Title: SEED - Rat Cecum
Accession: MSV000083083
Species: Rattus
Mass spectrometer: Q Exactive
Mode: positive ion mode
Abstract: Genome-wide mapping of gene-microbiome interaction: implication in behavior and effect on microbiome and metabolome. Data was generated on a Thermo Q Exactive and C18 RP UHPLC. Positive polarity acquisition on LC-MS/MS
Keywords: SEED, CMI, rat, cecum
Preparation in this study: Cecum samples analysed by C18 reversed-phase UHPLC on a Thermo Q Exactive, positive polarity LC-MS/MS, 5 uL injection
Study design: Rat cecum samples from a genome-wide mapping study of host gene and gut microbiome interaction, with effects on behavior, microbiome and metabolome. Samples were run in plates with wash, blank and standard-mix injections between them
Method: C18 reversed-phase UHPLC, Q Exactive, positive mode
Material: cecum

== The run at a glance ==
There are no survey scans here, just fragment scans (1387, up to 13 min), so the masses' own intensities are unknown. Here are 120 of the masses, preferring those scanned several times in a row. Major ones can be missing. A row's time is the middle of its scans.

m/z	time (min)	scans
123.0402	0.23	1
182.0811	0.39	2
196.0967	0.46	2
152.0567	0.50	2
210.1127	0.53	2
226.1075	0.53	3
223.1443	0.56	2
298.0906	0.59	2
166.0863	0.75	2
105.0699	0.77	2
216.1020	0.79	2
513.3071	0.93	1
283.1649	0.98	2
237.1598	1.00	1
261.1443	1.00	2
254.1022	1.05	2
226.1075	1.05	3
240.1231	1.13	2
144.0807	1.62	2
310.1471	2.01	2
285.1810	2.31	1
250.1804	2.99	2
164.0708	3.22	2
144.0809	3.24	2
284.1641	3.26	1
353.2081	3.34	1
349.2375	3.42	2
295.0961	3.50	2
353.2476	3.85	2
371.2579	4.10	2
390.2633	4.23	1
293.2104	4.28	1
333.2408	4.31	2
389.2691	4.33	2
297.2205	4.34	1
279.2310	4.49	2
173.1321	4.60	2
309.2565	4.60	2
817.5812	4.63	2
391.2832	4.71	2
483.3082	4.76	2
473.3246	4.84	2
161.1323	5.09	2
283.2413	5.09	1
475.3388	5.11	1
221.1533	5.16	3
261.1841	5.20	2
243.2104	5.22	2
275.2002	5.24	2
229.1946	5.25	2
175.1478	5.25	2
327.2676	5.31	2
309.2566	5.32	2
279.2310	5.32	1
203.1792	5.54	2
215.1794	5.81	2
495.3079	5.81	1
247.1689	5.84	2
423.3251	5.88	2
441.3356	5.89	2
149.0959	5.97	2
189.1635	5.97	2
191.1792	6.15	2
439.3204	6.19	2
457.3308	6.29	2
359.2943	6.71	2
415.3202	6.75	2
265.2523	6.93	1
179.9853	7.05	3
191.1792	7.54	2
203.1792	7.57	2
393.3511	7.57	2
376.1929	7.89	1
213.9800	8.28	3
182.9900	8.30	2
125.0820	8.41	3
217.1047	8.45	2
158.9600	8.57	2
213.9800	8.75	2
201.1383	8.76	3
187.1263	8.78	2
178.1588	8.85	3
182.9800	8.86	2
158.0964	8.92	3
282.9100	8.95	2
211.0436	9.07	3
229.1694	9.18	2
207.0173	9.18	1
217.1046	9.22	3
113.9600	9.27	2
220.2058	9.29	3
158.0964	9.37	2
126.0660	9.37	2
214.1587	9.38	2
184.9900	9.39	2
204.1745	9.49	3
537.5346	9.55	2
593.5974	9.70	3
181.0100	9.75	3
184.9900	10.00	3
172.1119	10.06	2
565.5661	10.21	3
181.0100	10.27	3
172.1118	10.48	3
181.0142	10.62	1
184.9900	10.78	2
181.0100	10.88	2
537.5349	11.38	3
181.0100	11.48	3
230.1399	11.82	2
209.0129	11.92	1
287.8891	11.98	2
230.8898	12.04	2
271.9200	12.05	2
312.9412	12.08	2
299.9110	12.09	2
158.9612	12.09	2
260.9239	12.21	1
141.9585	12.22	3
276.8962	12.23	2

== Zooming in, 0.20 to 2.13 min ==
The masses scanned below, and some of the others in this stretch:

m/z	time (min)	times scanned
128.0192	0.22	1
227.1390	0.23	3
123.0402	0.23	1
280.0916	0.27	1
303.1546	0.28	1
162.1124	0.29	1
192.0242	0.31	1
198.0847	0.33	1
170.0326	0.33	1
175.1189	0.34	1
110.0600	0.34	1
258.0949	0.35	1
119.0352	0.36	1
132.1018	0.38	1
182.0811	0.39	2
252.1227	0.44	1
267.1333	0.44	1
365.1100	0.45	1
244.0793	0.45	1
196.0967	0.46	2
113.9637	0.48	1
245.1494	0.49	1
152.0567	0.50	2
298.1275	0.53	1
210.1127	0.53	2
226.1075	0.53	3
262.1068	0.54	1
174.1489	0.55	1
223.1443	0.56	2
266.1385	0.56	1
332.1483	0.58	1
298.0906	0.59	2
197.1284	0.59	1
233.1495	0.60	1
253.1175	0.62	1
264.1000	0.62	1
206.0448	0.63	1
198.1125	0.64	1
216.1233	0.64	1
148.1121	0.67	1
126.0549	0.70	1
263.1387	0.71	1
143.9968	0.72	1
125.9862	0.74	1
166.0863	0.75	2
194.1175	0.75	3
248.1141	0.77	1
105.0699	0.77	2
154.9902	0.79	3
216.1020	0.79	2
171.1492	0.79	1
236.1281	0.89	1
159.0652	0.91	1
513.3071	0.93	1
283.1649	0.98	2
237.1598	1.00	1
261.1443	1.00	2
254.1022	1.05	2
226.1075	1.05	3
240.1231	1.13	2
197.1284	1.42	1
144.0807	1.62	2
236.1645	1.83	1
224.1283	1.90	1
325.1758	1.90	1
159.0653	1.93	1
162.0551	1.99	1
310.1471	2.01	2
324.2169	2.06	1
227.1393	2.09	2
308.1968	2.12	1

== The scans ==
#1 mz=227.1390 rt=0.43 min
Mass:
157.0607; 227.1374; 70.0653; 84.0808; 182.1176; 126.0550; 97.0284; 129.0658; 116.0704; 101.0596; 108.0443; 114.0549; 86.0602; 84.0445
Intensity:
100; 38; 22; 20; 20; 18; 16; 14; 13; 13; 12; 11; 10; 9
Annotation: Likely pentobarbital, CCCC(C)C1(CC)C(=O)NC(=O)NC1=O (C11H18N2O3, [M+H]+). Estimated probability 0.86.
Possible structures for C11H18N2O3 [M+H]+ (probability):
- pentobarbital, CCCC(C)C1(CC)C(=O)NC(=O)NC1=O, p=86%
- none of these, p=14%
Peak formulas, by exact mass:
- 70.0653: C4H8N+
- 84.0445: C4H6NO+
- 84.0808: C5H10N+
- 86.0602: C4H8NO+
- 97.0284: C5H5O2+
- 101.0596: C5H9O2+
- 108.0443: C6H6NO+
- 114.0549: C5H8NO2+
- 116.0704: C5H10NO2+
- 126.0550: C6H8NO2+
- 129.0658: C5H9N2O2+
- 157.0607: C6H9N2O3+ (*C1(CC)C(=O)NC(=O)NC1=O)
- 182.1176: C10H16NO2+
- 227.1374: C11H19N2O3+ (precursor)

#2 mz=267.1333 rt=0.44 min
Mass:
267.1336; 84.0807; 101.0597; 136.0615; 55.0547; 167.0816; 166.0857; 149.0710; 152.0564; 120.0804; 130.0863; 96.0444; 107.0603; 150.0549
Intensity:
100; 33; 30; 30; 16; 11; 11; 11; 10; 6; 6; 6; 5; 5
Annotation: Best ion formula, uncertain: C13H19N2O4+. Another ion of the same compound would help confirm this. Estimated probability 0.88.
Peak formulas, by exact mass:
- 55.0547: C4H7+
- 84.0807: C5H10N+
- 96.0444: C5H6NO+
- 101.0597: C5H9O2+
- 107.0603: C6H7N2+
- 120.0804: C8H10N+
- 130.0863: C6H12NO2+
- 149.0710: C8H9N2O+
- 150.0549: C8H8NO2+
- 166.0857: C9H12NO2+
- 167.0816: C8H11N2O2+
- 267.1336: C13H19N2O4+ (precursor)

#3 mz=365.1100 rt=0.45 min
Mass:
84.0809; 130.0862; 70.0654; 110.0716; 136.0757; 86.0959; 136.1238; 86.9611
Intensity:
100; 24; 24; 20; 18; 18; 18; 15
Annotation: Small ions: 136.0757 C8H10NO+, 130.0862 C6H12NO2+, 86.0959 C5H12N+, 84.0809 C5H10N+, 70.0654 C4H8N+. Formula: undetermined. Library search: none.

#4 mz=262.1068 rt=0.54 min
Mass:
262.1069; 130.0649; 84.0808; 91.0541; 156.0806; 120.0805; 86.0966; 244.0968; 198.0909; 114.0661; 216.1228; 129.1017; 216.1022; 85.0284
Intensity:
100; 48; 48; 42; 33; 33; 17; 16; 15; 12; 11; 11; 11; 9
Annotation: Best ion formula, uncertain: C14H16NO4+. Estimated probability 0.78.
Peak formulas, by exact mass:
- 84.0808: C5H10N+
- 85.0284: C4H5O2+
- 91.0541: C7H7+
- 120.0805: C8H10N+
- 130.0649: C9H8N+
- 156.0806: C11H10N+
- 198.0909: C13H12NO+
- 216.1022: C13H14NO2+
- 244.0968: C14H14NO3+
- 262.1069: C14H16NO4+ (precursor)

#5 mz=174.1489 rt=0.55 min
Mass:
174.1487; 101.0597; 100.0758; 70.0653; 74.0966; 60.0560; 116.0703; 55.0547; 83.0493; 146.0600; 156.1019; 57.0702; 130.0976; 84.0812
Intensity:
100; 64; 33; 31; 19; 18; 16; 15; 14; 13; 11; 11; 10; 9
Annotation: Ion C9H20NO2+, likely [M+H]+ of C9H19NO2; structure open. Estimated probability 0.93.
Peak formulas, by exact mass:
- 55.0547: C4H7+
- 57.0702: C4H9+
- 70.0653: C4H8N+
- 74.0966: C4H12N+
- 83.0493: C5H7O+
- 84.0812: C5H10N+
- 100.0758: C5H10NO+
- 101.0597: C5H9O2+
- 116.0703: C5H10NO2+
- 174.1487: C9H20NO2+ (precursor)

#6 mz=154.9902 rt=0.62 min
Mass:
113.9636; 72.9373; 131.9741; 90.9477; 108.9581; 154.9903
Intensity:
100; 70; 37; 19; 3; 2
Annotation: Likely inorganic or metal-containing ion. Estimated probability 0.80.

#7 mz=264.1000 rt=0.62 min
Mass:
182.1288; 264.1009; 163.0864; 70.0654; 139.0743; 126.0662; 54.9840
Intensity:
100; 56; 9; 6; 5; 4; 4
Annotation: Small ions: 70.0654 C4H8N+. Formula candidates: C9H18N3O4S+, score 0.08. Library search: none.

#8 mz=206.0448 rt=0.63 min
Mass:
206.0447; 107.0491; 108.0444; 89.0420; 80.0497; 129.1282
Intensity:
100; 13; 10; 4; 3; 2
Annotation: Best ion formula, uncertain: C10H8NO4+. This scan alone may not settle the call. Estimated probability 0.86.
Possible structures for C10H7NO4 [M+H]+ (probability):
- xanthurenic acid, O=C(O)c1cc(O)c2cccc(O)c2n1, p=35%
- none of these, p=65%
Peak formulas, by exact mass:
- 107.0491: C7H7O+
- 108.0444: C6H6NO+
- 206.0447: C10H8NO4+ (precursor)

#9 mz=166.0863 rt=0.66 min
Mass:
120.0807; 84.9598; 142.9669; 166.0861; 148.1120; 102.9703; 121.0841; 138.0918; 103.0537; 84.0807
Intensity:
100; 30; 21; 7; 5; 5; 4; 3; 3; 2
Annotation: Likely Phenylalanine, NC(Cc1ccccc1)C(=O)O (C9H11NO2, [M+H]+). This scan alone may not settle the call. Estimated probability 0.81.
Possible structures for C9H11NO2 [M+H]+ (probability):
- Phenylalanine, NC(Cc1ccccc1)C(=O)O, p=81%
- none of these, p=19%
Peak formulas, by exact mass:
- 120.0807: C8H10N+ phenylalanine immonium
- 166.0861: C9H12NO2+ (precursor)

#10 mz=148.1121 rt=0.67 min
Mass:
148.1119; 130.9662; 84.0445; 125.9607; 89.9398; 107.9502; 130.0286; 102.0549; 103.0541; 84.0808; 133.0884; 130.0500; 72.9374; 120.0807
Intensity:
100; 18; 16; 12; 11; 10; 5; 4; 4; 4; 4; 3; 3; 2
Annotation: Best ion formula, uncertain: C10H14N+. Another ion of the same compound would help confirm this.

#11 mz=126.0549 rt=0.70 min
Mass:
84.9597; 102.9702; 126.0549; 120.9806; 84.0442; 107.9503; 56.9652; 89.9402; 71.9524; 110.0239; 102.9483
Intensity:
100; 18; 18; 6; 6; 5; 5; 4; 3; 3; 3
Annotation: Composition C6H8NO2+; not identified further. This scan alone may not settle the call. Much of the strong signal is not assigned to this ion.

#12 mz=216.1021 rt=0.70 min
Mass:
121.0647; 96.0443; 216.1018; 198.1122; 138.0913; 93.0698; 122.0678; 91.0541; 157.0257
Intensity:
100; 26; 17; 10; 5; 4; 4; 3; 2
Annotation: Ion C13H14NO2+, likely [M+H]+ of C13H13NO2; structure open. Estimated probability 0.80.
Peak formulas, by exact mass:
- 93.0698: C7H9+
- 96.0443: C5H6NO+
- 121.0647: C8H9O+
- 216.1018: C13H14NO2+ (precursor)

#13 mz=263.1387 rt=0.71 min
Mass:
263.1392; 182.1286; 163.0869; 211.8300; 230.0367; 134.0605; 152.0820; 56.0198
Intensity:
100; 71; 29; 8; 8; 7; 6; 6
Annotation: Best ion formula, uncertain: C14H19N2O3+. This scan alone may not settle the call.

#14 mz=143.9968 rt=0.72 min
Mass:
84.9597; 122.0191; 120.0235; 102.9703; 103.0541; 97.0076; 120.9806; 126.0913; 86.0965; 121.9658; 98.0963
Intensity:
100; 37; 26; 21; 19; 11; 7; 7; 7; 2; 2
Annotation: Likely inorganic or metal-containing ion. This scan alone may not settle the call. Estimated probability 0.78.

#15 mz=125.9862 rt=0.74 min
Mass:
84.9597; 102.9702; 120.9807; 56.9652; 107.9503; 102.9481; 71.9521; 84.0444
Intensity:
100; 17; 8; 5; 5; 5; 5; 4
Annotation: Reads as calcium adduct ion (CaC3H4NO2+). Estimated probability 0.65.

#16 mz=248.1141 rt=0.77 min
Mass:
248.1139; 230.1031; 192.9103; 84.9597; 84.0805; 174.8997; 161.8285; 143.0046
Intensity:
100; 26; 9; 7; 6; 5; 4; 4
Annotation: Ion C11H14N5O2+, likely [M+H]+ of C11H13N5O2; structure open. This scan alone may not settle the call. Estimated probability 0.71.
Peak formulas, by exact mass:
- 84.0805: C5H10N+
- 230.1031: C11H12N5O+
- 248.1139: C11H14N5O2+ (precursor)

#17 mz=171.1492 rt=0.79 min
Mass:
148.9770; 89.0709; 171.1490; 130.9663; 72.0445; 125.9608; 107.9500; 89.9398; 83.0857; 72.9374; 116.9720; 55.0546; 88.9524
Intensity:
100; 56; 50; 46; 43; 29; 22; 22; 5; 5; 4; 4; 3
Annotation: Best ion formula, uncertain: C9H19N2O+. Much of the strong signal is not assigned to this ion.

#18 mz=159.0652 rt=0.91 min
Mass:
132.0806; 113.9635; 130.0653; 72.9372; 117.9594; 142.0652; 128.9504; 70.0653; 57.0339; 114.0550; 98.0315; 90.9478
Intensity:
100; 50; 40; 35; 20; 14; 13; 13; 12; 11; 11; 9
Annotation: Small ions: 114.0550 C5H8NO2+, 57.0339 C3H5O+. Formula: undetermined. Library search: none.

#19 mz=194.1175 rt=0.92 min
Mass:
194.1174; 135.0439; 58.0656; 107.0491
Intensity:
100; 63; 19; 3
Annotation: [M]+ of C11H16NO2; best candidate, uncertain: (4-carboxyphenyl)methyl-trimethylazanium, C[N+](C)(C)Cc1ccc(C(=O)O)cc1. Estimated probability 0.58.
Possible structures for C11H16NO2 [M]+ (probability):
- (4-carboxyphenyl)methyl-trimethylazanium, C[N+](C)(C)Cc1ccc(C(=O)O)cc1, p=58%
- (3-carboxyphenyl)methyl-trimethylazanium, C[N+](C)(C)Cc1cccc(C(=O)O)c1, p=6%
- none of these, p=36%
Peak formulas, by exact mass:
- 58.0656: C3H8N+
- 107.0491: C7H7O+
- 135.0439: C8H7O2+
- 194.1174: C11H16NO2+ (precursor)

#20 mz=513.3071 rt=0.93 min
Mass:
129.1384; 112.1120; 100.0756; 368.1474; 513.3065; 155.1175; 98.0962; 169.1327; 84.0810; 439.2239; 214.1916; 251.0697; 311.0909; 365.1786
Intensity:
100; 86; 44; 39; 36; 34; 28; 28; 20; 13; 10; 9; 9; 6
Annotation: Small ions: 129.1384 C7H17N2+, 112.1120 C7H14N+, 100.0756 C5H10NO+, 98.0962 C6H12N+, 84.0810 C5H10N+. Formula candidates: C28H41N4O5+, score 0.13. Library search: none.

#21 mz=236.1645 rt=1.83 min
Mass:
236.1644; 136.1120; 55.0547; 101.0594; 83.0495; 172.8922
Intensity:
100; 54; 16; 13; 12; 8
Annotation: Composition C14H22NO2+; not identified further. Estimated probability 1.00.
Peak formulas, by exact mass:
- 55.0547: C4H7+
- 83.0495: C5H7O+
- 101.0594: C5H9O2+
- 136.1120: C9H14N+
- 236.1644: C14H22NO2+ (precursor)

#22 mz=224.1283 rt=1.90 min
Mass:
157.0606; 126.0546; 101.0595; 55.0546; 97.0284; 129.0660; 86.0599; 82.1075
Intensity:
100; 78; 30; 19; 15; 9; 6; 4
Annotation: Small ions: 101.0595 C5H9O2+, 97.0284 C5H5O2+, 86.0599 C4H8NO+, 55.0546 C4H7+. Formula: undetermined. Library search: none.

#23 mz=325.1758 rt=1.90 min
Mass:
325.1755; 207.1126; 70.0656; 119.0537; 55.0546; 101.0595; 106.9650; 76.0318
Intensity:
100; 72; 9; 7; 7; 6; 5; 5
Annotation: Ion C16H25N2O5+, likely [M+H]+ of C16H24N2O5; structure open. This scan alone may not settle the call. Estimated probability 0.77.
Peak formulas, by exact mass:
- 55.0546: C4H7+
- 70.0656: C4H8N+
- 101.0595: C5H9O2+
- 207.1126: C11H15N2O2+
- 325.1755: C16H25N2O5+ (precursor)

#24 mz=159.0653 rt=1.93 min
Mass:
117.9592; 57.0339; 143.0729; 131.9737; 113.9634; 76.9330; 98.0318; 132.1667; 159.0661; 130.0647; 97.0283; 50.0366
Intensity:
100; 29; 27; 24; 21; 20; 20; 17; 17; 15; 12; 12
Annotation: Best ion formula, uncertain: C7H11O4+. This scan alone may not settle the call.

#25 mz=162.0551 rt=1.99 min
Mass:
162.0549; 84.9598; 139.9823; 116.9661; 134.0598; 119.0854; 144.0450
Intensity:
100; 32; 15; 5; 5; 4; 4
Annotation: Best ion formula, uncertain: C9H8NO2+.

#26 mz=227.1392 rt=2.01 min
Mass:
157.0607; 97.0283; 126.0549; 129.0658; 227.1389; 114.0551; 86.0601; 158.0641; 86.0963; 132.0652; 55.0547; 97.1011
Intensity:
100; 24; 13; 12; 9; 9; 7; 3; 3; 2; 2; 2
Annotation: [M+H]+ of C11H18N2O3; best candidate, uncertain: pentobarbital, CCCC(C)C1(CC)C(=O)NC(=O)NC1=O. Estimated probability 0.62.
Possible structures for C11H18N2O3 [M+H]+ (probability):
- pentobarbital, CCCC(C)C1(CC)C(=O)NC(=O)NC1=O, p=62%
- Amobarbital, CCC1(CCC(C)C)C(=O)N=C(O)NC1=O, p=14%
- 5-ethyl-5-pentan-3-yl-1,3-diazinane-2,4,6-trione, CCC(CC)C1(CC)C(=O)NC(=O)NC1=O, p=8%
- none of these, p=16%
Peak formulas, by exact mass:
- 86.0601: C4H8NO+
- 97.0283: C5H5O2+
- 114.0551: C5H8NO2+
- 126.0549: C6H8NO2+
- 129.0658: C5H9N2O2+
- 157.0607: C6H9N2O3+
- 227.1389: C11H19N2O3+ (precursor)

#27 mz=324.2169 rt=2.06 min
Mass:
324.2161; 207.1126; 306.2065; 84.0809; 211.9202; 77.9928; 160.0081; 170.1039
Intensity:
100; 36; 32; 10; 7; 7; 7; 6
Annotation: Best ion formula, uncertain: C18H30NO4+. This scan alone may not settle the call.

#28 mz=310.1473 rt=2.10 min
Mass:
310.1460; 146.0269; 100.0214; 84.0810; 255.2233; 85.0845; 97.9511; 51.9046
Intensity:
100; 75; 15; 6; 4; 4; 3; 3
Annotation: Best ion formula, uncertain: C16H24NO3S+. This scan alone may not settle the call. Estimated probability 0.76.
Possible structures for C16H23NO3S [M+H]+ (probability):
- CCC(C)(C)c1ccc(OCC2NC(C(=O)O)CS2)cc1, p=24%
- Cc1ccc(C(C)(C)C)c(OCC2NC(C(=O)O)CS2)c1, p=7%
- none of these, p=69%
Peak formulas, by exact mass:
- 84.0810: C5H10N+
- 100.0214: C4H6NS+
- 146.0269: C5H8NO2S+
- 310.1460: C16H24NO3S+ (precursor)

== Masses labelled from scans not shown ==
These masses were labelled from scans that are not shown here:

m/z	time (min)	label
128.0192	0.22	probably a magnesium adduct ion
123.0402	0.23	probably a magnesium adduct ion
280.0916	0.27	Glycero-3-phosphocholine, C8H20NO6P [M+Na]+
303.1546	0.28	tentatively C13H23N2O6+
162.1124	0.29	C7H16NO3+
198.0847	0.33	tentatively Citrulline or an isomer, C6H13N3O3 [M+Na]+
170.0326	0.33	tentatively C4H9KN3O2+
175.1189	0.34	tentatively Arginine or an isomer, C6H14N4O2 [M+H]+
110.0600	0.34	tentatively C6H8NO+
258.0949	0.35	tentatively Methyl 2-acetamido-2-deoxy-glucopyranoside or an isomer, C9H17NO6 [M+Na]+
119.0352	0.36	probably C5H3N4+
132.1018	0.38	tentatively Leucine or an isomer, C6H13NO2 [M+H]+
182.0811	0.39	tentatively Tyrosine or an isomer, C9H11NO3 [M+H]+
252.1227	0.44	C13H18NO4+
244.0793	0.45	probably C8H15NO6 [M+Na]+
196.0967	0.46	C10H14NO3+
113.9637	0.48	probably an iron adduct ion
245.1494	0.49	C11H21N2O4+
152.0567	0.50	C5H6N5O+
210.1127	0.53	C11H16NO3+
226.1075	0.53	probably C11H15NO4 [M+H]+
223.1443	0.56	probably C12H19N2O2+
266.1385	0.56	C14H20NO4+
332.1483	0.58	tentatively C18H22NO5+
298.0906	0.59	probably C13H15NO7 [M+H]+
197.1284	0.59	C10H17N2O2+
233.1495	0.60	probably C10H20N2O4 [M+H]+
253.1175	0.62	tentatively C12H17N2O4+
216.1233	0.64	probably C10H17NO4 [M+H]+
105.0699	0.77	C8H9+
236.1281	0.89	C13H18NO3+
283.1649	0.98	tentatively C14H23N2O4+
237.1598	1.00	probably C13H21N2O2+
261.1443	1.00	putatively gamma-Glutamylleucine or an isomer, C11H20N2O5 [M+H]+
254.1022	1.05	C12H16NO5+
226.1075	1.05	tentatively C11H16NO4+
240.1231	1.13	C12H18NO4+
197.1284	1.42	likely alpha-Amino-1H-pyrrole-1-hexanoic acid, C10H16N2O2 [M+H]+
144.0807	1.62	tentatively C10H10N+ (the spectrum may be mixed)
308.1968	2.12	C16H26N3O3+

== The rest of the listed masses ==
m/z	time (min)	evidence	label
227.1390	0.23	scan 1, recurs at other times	likely pentobarbital, C11H18N2O3 [M+H]+ (perhaps background, or a peak's tail)
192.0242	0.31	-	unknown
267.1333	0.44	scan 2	tentatively C13H19N2O4+
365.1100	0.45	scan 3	unknown
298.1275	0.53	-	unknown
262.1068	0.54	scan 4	tentatively C14H16NO4+
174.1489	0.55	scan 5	probably C9H19NO2 [M+H]+
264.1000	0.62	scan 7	unknown
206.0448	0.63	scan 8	tentatively C10H8NO4+
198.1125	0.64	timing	probably [M+H-H2O]+ of the molecule that gives 216.1233 (C10H17NO4)
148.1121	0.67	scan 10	tentatively C10H14N+
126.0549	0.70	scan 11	probably C6H8NO2+ (the spectrum may be mixed)
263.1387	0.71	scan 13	tentatively C14H19N2O3+
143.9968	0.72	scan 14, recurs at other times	probably an inorganic or metal-containing ion (perhaps background, or a peak's tail)
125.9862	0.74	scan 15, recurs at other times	probably a calcium adduct ion (perhaps background, or a peak's tail)
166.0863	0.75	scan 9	likely Phenylalanine, C9H11NO2 [M+H]+
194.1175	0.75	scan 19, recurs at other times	tentatively (4-carboxyphenyl)methyl-trimethylazanium, C11H16NO2 [M]+, usually a lab contaminant (perhaps background, or a peak's tail)
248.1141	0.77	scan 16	probably C11H13N5O2 [M+H]+
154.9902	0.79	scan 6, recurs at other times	probably an inorganic or metal-containing ion (perhaps background, or a peak's tail)
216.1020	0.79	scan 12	probably C13H13NO2 [M+H]+
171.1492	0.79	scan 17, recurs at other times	tentatively C9H19N2O+ (the spectrum may be mixed) (perhaps background, or a peak's tail)
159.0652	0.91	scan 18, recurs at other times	unknown (perhaps background, or a peak's tail)
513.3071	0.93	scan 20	unknown
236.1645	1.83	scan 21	C14H22NO2+
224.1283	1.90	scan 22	unknown
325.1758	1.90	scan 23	probably C16H24N2O5 [M+H]+
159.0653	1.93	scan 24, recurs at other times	tentatively C7H11O4+ (perhaps background, or a peak's tail)
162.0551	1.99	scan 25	tentatively C9H8NO2+
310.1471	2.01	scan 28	tentatively C16H24NO3S+
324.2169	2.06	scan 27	tentatively C18H30NO4+
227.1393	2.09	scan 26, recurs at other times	tentatively pentobarbital, C11H18N2O3 [M+H]+ (perhaps background, or a peak's tail)

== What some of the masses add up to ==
- At 0.64 min, 2 masses probably come from one molecule, C10H17NO4: 216.1233 [M+H]+ and 198.1125 [M+H-H2O]+.